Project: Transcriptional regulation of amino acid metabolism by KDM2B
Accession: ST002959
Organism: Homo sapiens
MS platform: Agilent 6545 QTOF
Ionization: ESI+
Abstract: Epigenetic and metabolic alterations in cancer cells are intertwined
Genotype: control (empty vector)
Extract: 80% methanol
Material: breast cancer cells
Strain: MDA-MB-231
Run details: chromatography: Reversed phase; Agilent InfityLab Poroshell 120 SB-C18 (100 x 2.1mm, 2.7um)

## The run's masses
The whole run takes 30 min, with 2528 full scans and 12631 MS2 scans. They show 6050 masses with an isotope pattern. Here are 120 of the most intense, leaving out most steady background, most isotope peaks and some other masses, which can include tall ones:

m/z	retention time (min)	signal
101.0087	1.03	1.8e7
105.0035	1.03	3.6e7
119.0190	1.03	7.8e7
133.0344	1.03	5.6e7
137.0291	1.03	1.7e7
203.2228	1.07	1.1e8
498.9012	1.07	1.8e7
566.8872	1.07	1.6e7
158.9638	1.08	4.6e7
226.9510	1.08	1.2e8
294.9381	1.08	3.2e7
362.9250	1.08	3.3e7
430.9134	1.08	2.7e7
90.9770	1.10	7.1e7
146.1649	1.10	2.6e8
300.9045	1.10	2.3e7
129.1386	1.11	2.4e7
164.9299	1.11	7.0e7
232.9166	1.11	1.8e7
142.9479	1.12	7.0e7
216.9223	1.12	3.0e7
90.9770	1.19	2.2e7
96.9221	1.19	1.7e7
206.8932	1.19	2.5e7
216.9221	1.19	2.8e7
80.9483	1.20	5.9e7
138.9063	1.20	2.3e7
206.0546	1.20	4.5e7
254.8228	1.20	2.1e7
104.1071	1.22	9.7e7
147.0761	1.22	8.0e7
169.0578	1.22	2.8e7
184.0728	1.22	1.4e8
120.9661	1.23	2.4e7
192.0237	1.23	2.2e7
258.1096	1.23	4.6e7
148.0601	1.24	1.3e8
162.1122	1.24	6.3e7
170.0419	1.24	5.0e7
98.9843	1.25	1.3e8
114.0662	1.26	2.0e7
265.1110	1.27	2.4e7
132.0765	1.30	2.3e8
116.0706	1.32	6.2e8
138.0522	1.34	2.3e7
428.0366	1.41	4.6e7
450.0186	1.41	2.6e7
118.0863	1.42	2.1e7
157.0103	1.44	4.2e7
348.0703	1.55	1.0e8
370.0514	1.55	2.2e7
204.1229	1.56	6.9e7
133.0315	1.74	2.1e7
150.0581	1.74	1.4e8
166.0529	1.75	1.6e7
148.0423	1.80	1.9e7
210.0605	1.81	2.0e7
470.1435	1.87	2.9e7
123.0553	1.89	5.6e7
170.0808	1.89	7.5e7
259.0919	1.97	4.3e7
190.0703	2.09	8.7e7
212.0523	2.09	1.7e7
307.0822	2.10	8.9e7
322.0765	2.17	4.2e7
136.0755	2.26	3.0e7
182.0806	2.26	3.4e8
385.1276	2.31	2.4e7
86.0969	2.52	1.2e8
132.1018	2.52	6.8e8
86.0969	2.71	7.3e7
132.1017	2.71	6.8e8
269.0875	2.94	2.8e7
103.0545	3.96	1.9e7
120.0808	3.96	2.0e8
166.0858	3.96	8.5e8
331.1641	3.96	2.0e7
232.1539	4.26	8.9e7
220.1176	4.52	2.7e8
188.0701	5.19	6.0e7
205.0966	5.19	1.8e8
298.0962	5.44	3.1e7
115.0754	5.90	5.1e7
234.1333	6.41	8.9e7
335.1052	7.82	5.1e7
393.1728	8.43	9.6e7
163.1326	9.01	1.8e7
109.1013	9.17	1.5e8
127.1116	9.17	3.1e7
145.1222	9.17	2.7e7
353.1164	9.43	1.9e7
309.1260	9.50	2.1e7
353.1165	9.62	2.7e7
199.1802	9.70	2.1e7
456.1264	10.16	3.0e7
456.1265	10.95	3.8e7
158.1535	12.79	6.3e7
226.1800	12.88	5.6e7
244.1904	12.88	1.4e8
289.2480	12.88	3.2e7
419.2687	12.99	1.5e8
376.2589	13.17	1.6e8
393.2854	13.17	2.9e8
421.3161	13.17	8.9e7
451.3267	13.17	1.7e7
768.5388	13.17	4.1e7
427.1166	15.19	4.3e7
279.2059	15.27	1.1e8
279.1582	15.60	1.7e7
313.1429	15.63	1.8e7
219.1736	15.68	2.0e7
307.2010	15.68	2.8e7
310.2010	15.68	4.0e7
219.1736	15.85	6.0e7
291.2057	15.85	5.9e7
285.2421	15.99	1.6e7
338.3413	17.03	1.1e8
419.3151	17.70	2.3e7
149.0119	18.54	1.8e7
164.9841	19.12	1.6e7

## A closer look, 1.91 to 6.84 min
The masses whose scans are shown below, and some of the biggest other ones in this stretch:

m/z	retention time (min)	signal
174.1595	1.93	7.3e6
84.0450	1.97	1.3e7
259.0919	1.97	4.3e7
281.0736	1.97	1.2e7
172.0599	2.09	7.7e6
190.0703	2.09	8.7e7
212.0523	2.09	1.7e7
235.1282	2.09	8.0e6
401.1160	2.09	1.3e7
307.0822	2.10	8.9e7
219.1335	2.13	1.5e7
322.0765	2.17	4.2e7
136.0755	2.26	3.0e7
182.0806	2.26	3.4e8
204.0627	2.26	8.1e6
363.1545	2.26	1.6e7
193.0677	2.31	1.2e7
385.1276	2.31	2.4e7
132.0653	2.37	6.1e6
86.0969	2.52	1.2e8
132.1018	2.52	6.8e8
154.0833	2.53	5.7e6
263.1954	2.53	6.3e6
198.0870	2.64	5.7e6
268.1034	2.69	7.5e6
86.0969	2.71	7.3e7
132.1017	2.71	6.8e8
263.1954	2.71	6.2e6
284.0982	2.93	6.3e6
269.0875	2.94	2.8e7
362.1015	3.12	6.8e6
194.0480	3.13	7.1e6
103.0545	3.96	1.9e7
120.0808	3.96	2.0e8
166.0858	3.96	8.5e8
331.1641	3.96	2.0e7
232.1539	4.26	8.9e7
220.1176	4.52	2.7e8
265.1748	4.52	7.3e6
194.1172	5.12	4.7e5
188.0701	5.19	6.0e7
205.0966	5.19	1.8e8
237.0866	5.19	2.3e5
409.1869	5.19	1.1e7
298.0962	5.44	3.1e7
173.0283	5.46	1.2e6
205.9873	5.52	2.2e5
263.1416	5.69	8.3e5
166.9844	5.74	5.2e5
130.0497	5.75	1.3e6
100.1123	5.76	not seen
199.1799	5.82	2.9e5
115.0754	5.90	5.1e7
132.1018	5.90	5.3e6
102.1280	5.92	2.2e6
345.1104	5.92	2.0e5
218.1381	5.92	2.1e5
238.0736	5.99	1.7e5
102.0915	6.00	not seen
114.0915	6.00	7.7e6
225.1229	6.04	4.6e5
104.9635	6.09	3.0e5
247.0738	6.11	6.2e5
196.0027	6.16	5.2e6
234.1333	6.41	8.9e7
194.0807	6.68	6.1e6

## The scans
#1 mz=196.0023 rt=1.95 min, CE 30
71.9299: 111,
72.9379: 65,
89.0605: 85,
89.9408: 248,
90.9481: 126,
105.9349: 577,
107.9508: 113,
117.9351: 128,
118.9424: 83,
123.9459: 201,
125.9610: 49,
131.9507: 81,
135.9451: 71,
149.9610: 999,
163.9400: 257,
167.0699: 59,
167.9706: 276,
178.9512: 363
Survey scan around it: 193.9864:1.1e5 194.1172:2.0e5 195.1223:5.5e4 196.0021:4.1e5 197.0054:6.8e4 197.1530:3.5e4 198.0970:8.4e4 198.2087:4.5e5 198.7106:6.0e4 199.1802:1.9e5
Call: Reads as inorganic or metal-containing ion. Confidence 0.80.

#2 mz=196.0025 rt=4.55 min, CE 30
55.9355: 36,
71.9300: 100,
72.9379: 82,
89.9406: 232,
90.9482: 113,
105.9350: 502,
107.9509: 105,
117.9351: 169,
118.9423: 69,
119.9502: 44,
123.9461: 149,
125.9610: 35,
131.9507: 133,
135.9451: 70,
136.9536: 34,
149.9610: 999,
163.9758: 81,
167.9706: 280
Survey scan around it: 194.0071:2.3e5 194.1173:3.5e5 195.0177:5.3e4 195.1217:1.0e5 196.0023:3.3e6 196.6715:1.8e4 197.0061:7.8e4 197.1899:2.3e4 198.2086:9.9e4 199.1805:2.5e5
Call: Reads as inorganic or metal-containing ion. Confidence 0.80.

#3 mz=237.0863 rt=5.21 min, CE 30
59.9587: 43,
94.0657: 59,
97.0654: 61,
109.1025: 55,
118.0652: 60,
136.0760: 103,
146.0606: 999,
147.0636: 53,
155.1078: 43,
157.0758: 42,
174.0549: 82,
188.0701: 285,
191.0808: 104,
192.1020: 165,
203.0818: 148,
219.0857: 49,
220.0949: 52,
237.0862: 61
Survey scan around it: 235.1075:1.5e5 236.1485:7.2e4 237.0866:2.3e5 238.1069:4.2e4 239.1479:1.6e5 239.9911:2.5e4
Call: Ion formula probably C11H13N2O4+. This spectrum alone may not be enough to confirm it. Confidence 0.66.
Peak assignments: 237.0862 C11H13N2O4+ precursor; 174.0549 C10H8NO2+ (CH5NO2 lost); 157.0758 C10H9N2+ (CH4O4 lost); 146.0606 C9H8NO+ (C2H5NO3 lost); 136.0760 C8H10NO+; 118.0652 C8H8N+; 109.1025 C8H13+; 97.0654 C6H9O+; 94.0657 C6H8N+
Chance of each structure for C11H12N2O4 [M+H]+: 0.14 O=C(O)C1CC2(OO)c3ccccc3NC2N1; 0.07 NC(CC12OOC1Nc1ccccc12)C(=O)O; 0.05 Formylkynurenine, NC(CC(=O)c1ccccc1NC=O)C(=O)O; 0.04 O=C(O)C1CC2c3ccccc3N(O)C2(O)N1; 0.04 2-amino-3-[(3S)-3-hydroperoxyindol-3-yl]propanoic acid, NC(CC1(OO)C=Nc2ccccc21)C(=O)O; 0.66 other

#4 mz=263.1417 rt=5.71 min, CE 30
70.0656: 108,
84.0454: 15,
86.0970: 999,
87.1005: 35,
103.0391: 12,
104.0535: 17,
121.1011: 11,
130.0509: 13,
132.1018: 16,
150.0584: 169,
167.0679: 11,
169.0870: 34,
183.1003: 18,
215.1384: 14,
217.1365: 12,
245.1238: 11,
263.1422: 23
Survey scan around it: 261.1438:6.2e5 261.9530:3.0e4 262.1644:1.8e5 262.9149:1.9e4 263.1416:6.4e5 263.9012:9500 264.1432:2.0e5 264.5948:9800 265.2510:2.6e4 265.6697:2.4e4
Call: Level 2: H-Ile-Met-OH | C11H22N2O3S | [M+H]+ | CCC(C)C(N)C(=O)NC(CCSC)C(=O)O The spectrum does not separate it from Leu-met (CSCCC(NC(=O)C(N)CC(C)C)C(=O)O).
Peak assignments: 263.1422 C11H23N2O3S+ precursor; 150.0584 C5H12NO2S+; 130.0509 C5H8NO3+; 104.0535 C4H10NS+; 86.0970 C5H12N+; 70.0656 C4H8N+

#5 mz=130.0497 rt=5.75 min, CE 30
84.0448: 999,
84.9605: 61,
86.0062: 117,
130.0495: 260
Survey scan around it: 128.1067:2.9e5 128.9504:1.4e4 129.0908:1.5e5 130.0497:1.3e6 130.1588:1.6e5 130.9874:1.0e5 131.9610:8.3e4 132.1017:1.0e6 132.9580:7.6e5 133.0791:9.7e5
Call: Ion formula C5H8NO3+; adduct and structure open. Confidence 0.99. Likely class: Carboxylic acids and derivatives.
Peak assignments: 130.0495 C5H8NO3+ precursor; 84.0448 C4H6NO+ (CH2O2 lost)

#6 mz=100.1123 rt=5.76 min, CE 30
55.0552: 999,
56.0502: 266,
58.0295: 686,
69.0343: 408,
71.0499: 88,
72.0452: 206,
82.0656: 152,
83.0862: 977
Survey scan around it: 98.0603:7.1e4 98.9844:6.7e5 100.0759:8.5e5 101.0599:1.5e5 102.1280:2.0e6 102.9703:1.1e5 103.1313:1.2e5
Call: Likely formula C6H13N ([M+H]+, ion C6H14N+). Confidence 0.94.
Peak assignments: 83.0862 C6H11+ (NH3 lost); 56.0502 C3H6N+ (C3H8 lost); 55.0552 C4H7+ (C2H7N lost)
Chance of each structure for C6H13N [M+H]+: 0.27 Cyclohexylamine, NC1CCCCC1; 0.73 other

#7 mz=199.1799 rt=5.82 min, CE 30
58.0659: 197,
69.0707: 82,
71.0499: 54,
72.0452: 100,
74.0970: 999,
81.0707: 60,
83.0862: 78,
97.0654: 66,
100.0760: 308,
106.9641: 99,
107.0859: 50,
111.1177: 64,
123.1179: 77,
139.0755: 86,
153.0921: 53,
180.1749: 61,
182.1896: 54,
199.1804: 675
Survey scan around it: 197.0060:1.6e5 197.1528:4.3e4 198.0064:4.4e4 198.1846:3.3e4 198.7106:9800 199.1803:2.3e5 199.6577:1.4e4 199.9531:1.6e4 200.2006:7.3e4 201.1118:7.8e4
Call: Likely formula C11H22N2O ([M+H]+, ion C11H23N2O+). Confidence 0.92. Likely class: Organic carbonic acids and derivatives.
Peak assignments: 199.1804 C11H23N2O+ precursor; 123.1179 C9H15+ (C2H8N2O lost); 111.1177 C8H15+ (C3H8N2O lost); 107.0859 C8H11+; 100.0760 C5H10NO+ (C6H13N lost); 97.0654 C6H9O+; 83.0862 C6H11+; 81.0707 C6H9+; 74.0970 C4H12N+; 72.0452 C3H6NO+; 71.0499 C4H7O+; 69.0707 C5H9+; 58.0659 C3H8N+
Chance of each structure for C11H22N2O [M+H]+: 0.16 3-cyclohexyl-1,1-diethylurea, CCN(CC)C(=O)NC1CCCCC1; 0.84 other

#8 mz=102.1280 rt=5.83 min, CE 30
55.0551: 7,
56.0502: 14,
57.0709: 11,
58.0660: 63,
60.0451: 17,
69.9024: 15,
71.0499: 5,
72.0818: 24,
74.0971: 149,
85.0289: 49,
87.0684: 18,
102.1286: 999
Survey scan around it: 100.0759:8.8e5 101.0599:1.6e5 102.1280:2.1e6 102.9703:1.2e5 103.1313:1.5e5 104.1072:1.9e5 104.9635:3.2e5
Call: Likely formula C6H15N ([M+H]+, ion C6H16N+). Confidence 0.96. Likely class: Organonitrogen compounds.
Peak assignments: 102.1286 C6H16N+ precursor; 74.0971 C4H12N+ (C2H4 lost); 72.0818 C4H10N+ (C2H6 lost); 58.0660 C3H8N+ (C3H8 lost); 57.0709 C4H9+ (C2H7N lost); 55.0551 C4H7+
Chance of each structure for C6H15N [M+H]+: 0.51 Triethylamine, CCN(CC)CC; 0.05 hexylamine, CCCCCCN; 0.44 other

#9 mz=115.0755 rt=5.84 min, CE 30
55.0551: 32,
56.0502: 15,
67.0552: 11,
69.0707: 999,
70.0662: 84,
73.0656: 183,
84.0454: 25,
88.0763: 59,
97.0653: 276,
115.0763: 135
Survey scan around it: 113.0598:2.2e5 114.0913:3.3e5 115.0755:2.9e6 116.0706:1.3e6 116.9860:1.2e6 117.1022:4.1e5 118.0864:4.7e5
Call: Ion formula C6H11O2+; adduct and structure open. Confidence 1.00.
Peak assignments: 115.0763 C6H11O2+ precursor; 97.0653 C6H9O+ (H2O lost); 73.0656 C4H9O+ (C2H2O lost); 69.0707 C5H9+ (CH2O2 lost)

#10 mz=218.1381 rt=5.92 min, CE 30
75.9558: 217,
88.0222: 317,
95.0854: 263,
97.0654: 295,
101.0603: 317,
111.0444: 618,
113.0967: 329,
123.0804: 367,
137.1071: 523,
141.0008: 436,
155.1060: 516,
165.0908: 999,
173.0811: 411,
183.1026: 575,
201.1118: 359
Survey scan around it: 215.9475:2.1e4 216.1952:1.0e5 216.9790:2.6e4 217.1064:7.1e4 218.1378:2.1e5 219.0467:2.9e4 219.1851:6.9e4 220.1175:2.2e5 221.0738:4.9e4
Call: Ion formula C10H20NO4+; adduct and structure open. Confidence 0.98.
Peak assignments: 183.1026 C10H15O3+ (H2O + NH3 lost); 173.0811 C8H13O4+ (C2H7N lost); 165.0908 C10H13O2+ (2 H2O + NH3 lost); 123.0804 C8H11O+; 113.0967 C7H13O+; 111.0444 C6H7O2+; 101.0603 C5H9O2+; 97.0654 C6H9O+; 95.0854 C7H11+

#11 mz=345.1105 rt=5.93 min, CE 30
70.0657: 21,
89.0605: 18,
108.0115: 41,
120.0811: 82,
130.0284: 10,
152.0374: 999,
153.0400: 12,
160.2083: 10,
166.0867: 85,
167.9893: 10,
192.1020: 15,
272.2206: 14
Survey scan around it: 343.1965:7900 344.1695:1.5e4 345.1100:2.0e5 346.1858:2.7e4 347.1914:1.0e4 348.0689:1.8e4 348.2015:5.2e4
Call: Likely formula C14H20N2O6S ([M+H]+, ion C14H21N2O6S+). Confidence 0.99. Likely class: Carboxylic acids and derivatives.
Peak assignments: 166.0867 C9H12NO2+; 120.0811 C8H10N+; 108.0115 C2H6NO2S+
Chance of each structure for C14H20N2O6S [M+H]+: 0.21 CC(NCCS(=O)(=O)O)C(=O)NC(Cc1ccccc1)C(=O)O (in silico); 0.79 other

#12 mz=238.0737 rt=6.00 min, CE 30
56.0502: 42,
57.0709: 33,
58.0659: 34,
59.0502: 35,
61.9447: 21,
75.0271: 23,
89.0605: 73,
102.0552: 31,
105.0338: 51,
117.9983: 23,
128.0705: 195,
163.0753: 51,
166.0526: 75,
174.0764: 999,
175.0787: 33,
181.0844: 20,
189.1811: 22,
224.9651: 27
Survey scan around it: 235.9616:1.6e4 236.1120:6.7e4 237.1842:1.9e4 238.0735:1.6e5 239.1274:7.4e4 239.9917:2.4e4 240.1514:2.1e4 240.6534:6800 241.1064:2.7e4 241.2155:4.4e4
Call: Likely formula C8H15NO5S ([M+H]+, ion C8H16NO5S+). Confidence 0.98. Likely class: Carboxylic acids and derivatives.
Peak assignments: 174.0764 C7H12NO4+ (CH4OS lost); 128.0705 C6H10NO2+; 105.0338 C7H5O+; 89.0605 C4H9O2+; 56.0502 C3H6N+
Chance of each structure for C8H15NO5S [M+H]+: 0.20 CC(O)C(=O)NC(CCS(C)=O)C(=O)O (in silico); 0.80 other

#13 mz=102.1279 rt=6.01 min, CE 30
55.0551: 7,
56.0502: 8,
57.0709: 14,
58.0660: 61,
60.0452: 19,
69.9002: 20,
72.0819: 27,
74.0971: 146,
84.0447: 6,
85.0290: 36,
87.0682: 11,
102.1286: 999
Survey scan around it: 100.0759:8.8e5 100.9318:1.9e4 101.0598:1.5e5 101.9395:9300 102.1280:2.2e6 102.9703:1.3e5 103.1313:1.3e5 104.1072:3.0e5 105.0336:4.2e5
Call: Likely formula C6H15N ([M+H]+, ion C6H16N+). Confidence 0.96.
Peak assignments: 102.1286 C6H16N+ precursor; 74.0971 C4H12N+ (C2H4 lost); 72.0819 C4H10N+ (C2H6 lost); 58.0660 C3H8N+ (C3H8 lost); 57.0709 C4H9+ (C2H7N lost); 55.0551 C4H7+
Chance of each structure for C6H15N [M+H]+: 0.51 Triethylamine, CCN(CC)CC; 0.05 hexylamine, CCCCCCN; 0.44 other

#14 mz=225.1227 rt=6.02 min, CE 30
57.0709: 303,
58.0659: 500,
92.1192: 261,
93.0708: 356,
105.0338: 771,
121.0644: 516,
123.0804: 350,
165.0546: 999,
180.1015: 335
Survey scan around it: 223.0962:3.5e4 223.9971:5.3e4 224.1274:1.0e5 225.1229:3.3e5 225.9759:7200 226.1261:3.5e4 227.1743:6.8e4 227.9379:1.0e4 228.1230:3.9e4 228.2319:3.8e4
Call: Ion formula C11H17N2O3+; adduct and structure open. Confidence 0.99.
Peak assignments: 165.0546 C9H9O3+ (C2H8N2 lost); 123.0804 C8H11O+; 121.0644 C8H9O+; 105.0338 C7H5O+; 93.0708 C7H9+; 58.0659 C3H8N+; 57.0709 C4H9+

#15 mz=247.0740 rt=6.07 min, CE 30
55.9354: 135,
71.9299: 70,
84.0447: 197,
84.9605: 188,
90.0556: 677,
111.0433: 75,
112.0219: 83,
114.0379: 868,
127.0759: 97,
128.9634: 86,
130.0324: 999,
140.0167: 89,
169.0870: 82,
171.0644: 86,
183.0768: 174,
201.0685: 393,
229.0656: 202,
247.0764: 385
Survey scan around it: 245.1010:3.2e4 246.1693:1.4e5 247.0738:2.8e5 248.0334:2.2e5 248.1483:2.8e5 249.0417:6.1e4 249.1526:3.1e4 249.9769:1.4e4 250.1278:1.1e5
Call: Ion formula C9H15N2O4S+; adduct and structure open. Confidence 0.96. Likely class: Carboxylic acids and derivatives.
Peak assignments: 247.0764 C9H15N2O4S+ precursor; 229.0656 C9H13N2O3S+ (H2O lost); 183.0768 C8H11N2O3+ (CH4OS lost); 169.0870 C9H13O3+ (H2N2OS lost); 140.0167 C6H6NOS+; 130.0324 C5H8NOS+; 127.0759 C7H11O2+; 114.0379 C5H8NS+; 112.0219 C5H6NS+; 90.0556 C3H8NO2+; 84.0447 C4H6NO+

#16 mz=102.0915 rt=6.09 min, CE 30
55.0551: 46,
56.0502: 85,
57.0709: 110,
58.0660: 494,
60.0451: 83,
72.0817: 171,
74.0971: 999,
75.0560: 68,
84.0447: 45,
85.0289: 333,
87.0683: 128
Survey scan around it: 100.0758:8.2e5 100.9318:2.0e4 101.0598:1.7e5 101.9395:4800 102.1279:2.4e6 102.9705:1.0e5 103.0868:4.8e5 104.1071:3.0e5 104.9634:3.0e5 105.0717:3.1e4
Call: Ion formula C5H12NO+; adduct and structure open. Confidence 0.93.
Peak assignments: 74.0971 C4H12N+ (CO lost); 72.0817 C4H10N+ (CH2O lost); 60.0451 C2H6NO+ (C3H6 lost); 58.0660 C3H8N+ (C2H4O lost); 57.0709 C4H9+ (CH3NO lost); 56.0502 C3H6N+ (C2H6O lost); 55.0551 C4H7+ (CH5NO lost)

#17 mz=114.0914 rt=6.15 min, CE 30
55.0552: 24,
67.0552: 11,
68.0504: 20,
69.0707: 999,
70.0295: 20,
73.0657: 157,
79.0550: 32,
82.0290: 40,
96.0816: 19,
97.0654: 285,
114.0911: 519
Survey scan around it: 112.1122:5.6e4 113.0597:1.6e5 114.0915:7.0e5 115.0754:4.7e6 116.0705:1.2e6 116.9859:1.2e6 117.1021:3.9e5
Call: Ion formula C6H12NO+; adduct and structure open. Confidence 1.00.
Peak assignments: 114.0911 C6H12NO+ precursor; 97.0654 C6H9O+ (NH3 lost); 73.0657 C4H9O+ (C2H3N lost); 69.0707 C5H9+ (CH3NO lost)

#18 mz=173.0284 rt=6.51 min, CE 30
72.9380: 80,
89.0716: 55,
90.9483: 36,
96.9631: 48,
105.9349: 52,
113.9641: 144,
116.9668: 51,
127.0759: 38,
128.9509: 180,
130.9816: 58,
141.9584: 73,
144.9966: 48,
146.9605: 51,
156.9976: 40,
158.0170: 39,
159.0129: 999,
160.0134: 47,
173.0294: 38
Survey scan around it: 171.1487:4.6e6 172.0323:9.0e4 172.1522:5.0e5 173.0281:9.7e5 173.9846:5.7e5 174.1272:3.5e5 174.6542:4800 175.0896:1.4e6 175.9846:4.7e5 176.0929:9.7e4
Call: Reads as inorganic or metal-containing ion. Confidence 0.80.

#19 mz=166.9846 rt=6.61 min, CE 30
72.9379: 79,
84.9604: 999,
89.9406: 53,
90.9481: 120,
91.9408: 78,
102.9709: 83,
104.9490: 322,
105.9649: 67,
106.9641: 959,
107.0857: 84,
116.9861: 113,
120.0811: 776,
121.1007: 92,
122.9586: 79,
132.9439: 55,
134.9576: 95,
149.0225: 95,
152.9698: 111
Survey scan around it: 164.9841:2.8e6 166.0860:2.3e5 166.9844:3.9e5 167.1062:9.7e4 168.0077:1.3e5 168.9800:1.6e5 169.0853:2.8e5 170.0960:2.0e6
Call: Reads as inorganic or metal-containing ion. Confidence 0.80.

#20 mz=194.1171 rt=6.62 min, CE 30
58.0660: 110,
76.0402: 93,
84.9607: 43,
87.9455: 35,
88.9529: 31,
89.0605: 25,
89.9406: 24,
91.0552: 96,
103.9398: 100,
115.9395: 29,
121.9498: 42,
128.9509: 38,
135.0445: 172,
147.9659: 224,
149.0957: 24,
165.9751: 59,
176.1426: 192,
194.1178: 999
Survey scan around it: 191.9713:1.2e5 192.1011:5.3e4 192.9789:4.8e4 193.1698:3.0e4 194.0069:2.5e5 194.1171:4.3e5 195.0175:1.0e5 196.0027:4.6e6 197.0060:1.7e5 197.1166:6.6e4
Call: Ion formula C11H16NO2+; adduct and structure open. This scan alone may not settle the call.

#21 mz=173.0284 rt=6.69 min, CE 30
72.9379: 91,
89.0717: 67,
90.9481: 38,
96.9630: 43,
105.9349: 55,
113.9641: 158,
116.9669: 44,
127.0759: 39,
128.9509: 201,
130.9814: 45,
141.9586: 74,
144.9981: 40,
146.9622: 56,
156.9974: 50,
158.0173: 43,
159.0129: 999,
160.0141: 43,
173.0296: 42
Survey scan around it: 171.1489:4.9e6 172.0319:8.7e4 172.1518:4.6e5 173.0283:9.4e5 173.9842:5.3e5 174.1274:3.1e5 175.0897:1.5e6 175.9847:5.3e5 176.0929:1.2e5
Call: Reads as inorganic or metal-containing ion. Confidence 0.80.

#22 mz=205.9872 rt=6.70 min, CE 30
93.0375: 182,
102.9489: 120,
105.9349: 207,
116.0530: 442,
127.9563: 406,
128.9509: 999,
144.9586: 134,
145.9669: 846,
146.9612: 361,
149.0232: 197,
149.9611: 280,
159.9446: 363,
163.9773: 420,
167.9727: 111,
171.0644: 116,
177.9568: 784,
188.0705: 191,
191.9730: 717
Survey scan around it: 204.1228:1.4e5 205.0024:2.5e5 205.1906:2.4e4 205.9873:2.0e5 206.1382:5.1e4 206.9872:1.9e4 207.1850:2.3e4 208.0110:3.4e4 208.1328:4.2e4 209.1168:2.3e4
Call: Reads as inorganic or metal-containing ion. Confidence 0.80.

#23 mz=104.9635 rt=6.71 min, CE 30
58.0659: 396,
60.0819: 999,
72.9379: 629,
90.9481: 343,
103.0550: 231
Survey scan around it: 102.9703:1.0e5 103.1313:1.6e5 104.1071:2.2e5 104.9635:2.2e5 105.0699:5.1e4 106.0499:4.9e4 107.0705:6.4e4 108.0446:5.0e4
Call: Reads as iron adduct ion (FeCH5O2+). Confidence 0.97.

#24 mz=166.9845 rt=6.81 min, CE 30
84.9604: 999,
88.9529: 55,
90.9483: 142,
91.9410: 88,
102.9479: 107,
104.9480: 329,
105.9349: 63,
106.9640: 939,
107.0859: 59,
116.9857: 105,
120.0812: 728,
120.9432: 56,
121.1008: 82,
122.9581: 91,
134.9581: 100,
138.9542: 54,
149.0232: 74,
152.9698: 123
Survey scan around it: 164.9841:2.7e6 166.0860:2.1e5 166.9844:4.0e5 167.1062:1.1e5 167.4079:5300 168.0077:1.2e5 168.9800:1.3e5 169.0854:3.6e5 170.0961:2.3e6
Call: Reads as inorganic or metal-containing ion. Confidence 0.80.

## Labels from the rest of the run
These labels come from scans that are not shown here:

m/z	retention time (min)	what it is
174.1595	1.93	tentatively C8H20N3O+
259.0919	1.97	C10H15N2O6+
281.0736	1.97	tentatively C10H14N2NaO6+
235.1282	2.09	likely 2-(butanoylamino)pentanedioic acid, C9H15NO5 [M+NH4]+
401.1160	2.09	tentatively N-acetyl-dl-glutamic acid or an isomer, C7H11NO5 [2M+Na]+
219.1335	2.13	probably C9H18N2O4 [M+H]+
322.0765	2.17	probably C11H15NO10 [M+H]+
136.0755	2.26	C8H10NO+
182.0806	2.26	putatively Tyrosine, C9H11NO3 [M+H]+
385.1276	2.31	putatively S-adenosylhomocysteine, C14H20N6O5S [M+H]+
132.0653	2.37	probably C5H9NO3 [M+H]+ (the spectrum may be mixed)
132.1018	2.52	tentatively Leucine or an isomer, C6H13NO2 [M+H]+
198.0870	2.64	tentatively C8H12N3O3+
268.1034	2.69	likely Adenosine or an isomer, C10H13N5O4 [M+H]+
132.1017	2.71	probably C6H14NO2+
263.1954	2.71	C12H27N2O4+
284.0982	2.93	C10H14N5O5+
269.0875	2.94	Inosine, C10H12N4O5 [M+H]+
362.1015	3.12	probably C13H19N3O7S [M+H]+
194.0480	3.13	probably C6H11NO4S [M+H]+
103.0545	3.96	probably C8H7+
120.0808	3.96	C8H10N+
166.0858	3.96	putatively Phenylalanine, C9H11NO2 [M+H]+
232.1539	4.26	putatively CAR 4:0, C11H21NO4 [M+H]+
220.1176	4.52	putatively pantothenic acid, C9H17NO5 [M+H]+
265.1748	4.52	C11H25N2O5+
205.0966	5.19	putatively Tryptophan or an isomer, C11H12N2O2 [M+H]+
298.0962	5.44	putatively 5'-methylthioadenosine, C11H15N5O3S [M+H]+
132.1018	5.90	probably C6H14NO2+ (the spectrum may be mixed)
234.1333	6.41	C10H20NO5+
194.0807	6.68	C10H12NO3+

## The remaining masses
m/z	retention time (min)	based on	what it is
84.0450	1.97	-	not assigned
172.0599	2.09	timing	probably [M+H-H2O]+ of the molecule that gives 401.1160 (tentatively N-acetyl-dl-glutamic acid or an isomer)
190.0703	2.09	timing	probably [M+H]+ of the molecule that gives 401.1160 (tentatively N-acetyl-dl-glutamic acid or an isomer)
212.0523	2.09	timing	probably [M+Na]+ of the molecule that gives 401.1160 (tentatively N-acetyl-dl-glutamic acid or an isomer)
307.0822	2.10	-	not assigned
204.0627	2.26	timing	probably [M+Na]+ of the molecule that gives 182.0806 (putatively Tyrosine)
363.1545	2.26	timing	probably [2M+H]+ of the molecule that gives 182.0806 (putatively Tyrosine)
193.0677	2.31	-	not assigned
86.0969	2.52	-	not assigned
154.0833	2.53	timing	probably [M+Na]+ of the molecule that gives 132.1018 (tentatively Leucine or an isomer)
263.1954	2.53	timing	probably [2M+H]+ of the molecule that gives 132.1018 (tentatively Leucine or an isomer)
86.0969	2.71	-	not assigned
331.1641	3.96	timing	probably [2M+H]+ of the molecule that gives 166.0858 (putatively Phenylalanine)
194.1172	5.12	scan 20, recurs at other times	probably C11H16NO2+ (perhaps background, or a peak's tail)
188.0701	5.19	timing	probably [M+H-NH3]+ of the molecule that gives 205.0966 (putatively Tryptophan or an isomer)
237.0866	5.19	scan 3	tentatively C11H13N2O4+
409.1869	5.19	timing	probably [2M+H]+ of the molecule that gives 205.0966 (putatively Tryptophan or an isomer)
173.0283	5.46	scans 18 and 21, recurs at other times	probably an inorganic or metal-containing ion (perhaps background, or a peak's tail)
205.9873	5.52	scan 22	probably an inorganic or metal-containing ion
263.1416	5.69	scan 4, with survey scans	probably an isotope peak of 261.1438, and not the ion that its scan alone suggests
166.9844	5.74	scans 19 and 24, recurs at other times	probably an inorganic or metal-containing ion (perhaps background, or a peak's tail)
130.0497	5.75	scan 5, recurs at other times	C5H8NO3+ (perhaps background, or a peak's tail)
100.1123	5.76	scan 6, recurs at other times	probably C6H13N [M+H]+ (not in the survey scan, so doubtful) (perhaps background, or a peak's tail)
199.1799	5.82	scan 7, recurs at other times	probably C11H22N2O [M+H]+ (perhaps background, or a peak's tail)
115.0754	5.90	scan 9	C6H11O2+
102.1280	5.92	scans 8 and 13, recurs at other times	probably C6H15N [M+H]+ (perhaps background, or a peak's tail)
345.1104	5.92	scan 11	probably C14H20N2O6S [M+H]+
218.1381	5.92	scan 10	C10H20NO4+
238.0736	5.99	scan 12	probably C8H15NO5S [M+H]+
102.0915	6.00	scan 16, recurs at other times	C5H12NO+ (not in the survey scan, so doubtful) (perhaps background, or a peak's tail)
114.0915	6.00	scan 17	C6H12NO+
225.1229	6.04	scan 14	C11H17N2O3+
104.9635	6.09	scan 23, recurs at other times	probably an iron adduct ion (perhaps background, or a peak's tail)
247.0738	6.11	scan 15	C9H15N2O4S+
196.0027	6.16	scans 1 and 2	probably an inorganic or metal-containing ion

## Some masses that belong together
- At 2.09 min, 4 masses probably come from one molecule, tentatively N-acetyl-dl-glutamic acid or an isomer (C7H11NO5): 401.1160 [2M+Na]+, 190.0703 [M+H]+, 212.0523 [M+Na]+ and 172.0599 [M+H-H2O]+.
- At 2.26 min, 3 masses probably come from one molecule, putatively Tyrosine (C9H11NO3): 182.0806 [M+H]+, 204.0627 [M+Na]+ and 363.1545 [2M+H]+.
- At 2.52 min, 3 masses probably come from one molecule, tentatively Leucine or an isomer (C6H13NO2): 132.1018 [M+H]+, 154.0833 [M+Na]+ and 263.1954 [2M+H]+.
- At 3.96 min, 2 masses probably come from one molecule, putatively Phenylalanine (C9H11NO2): 166.0858 [M+H]+ and 331.1641 [2M+H]+.
- At 5.19 min, 3 masses probably come from one molecule, putatively Tryptophan or an isomer (C11H12N2O2): 205.0966 [M+H]+, 409.1869 [2M+H]+ and 188.0701 [M+H-NH3]+.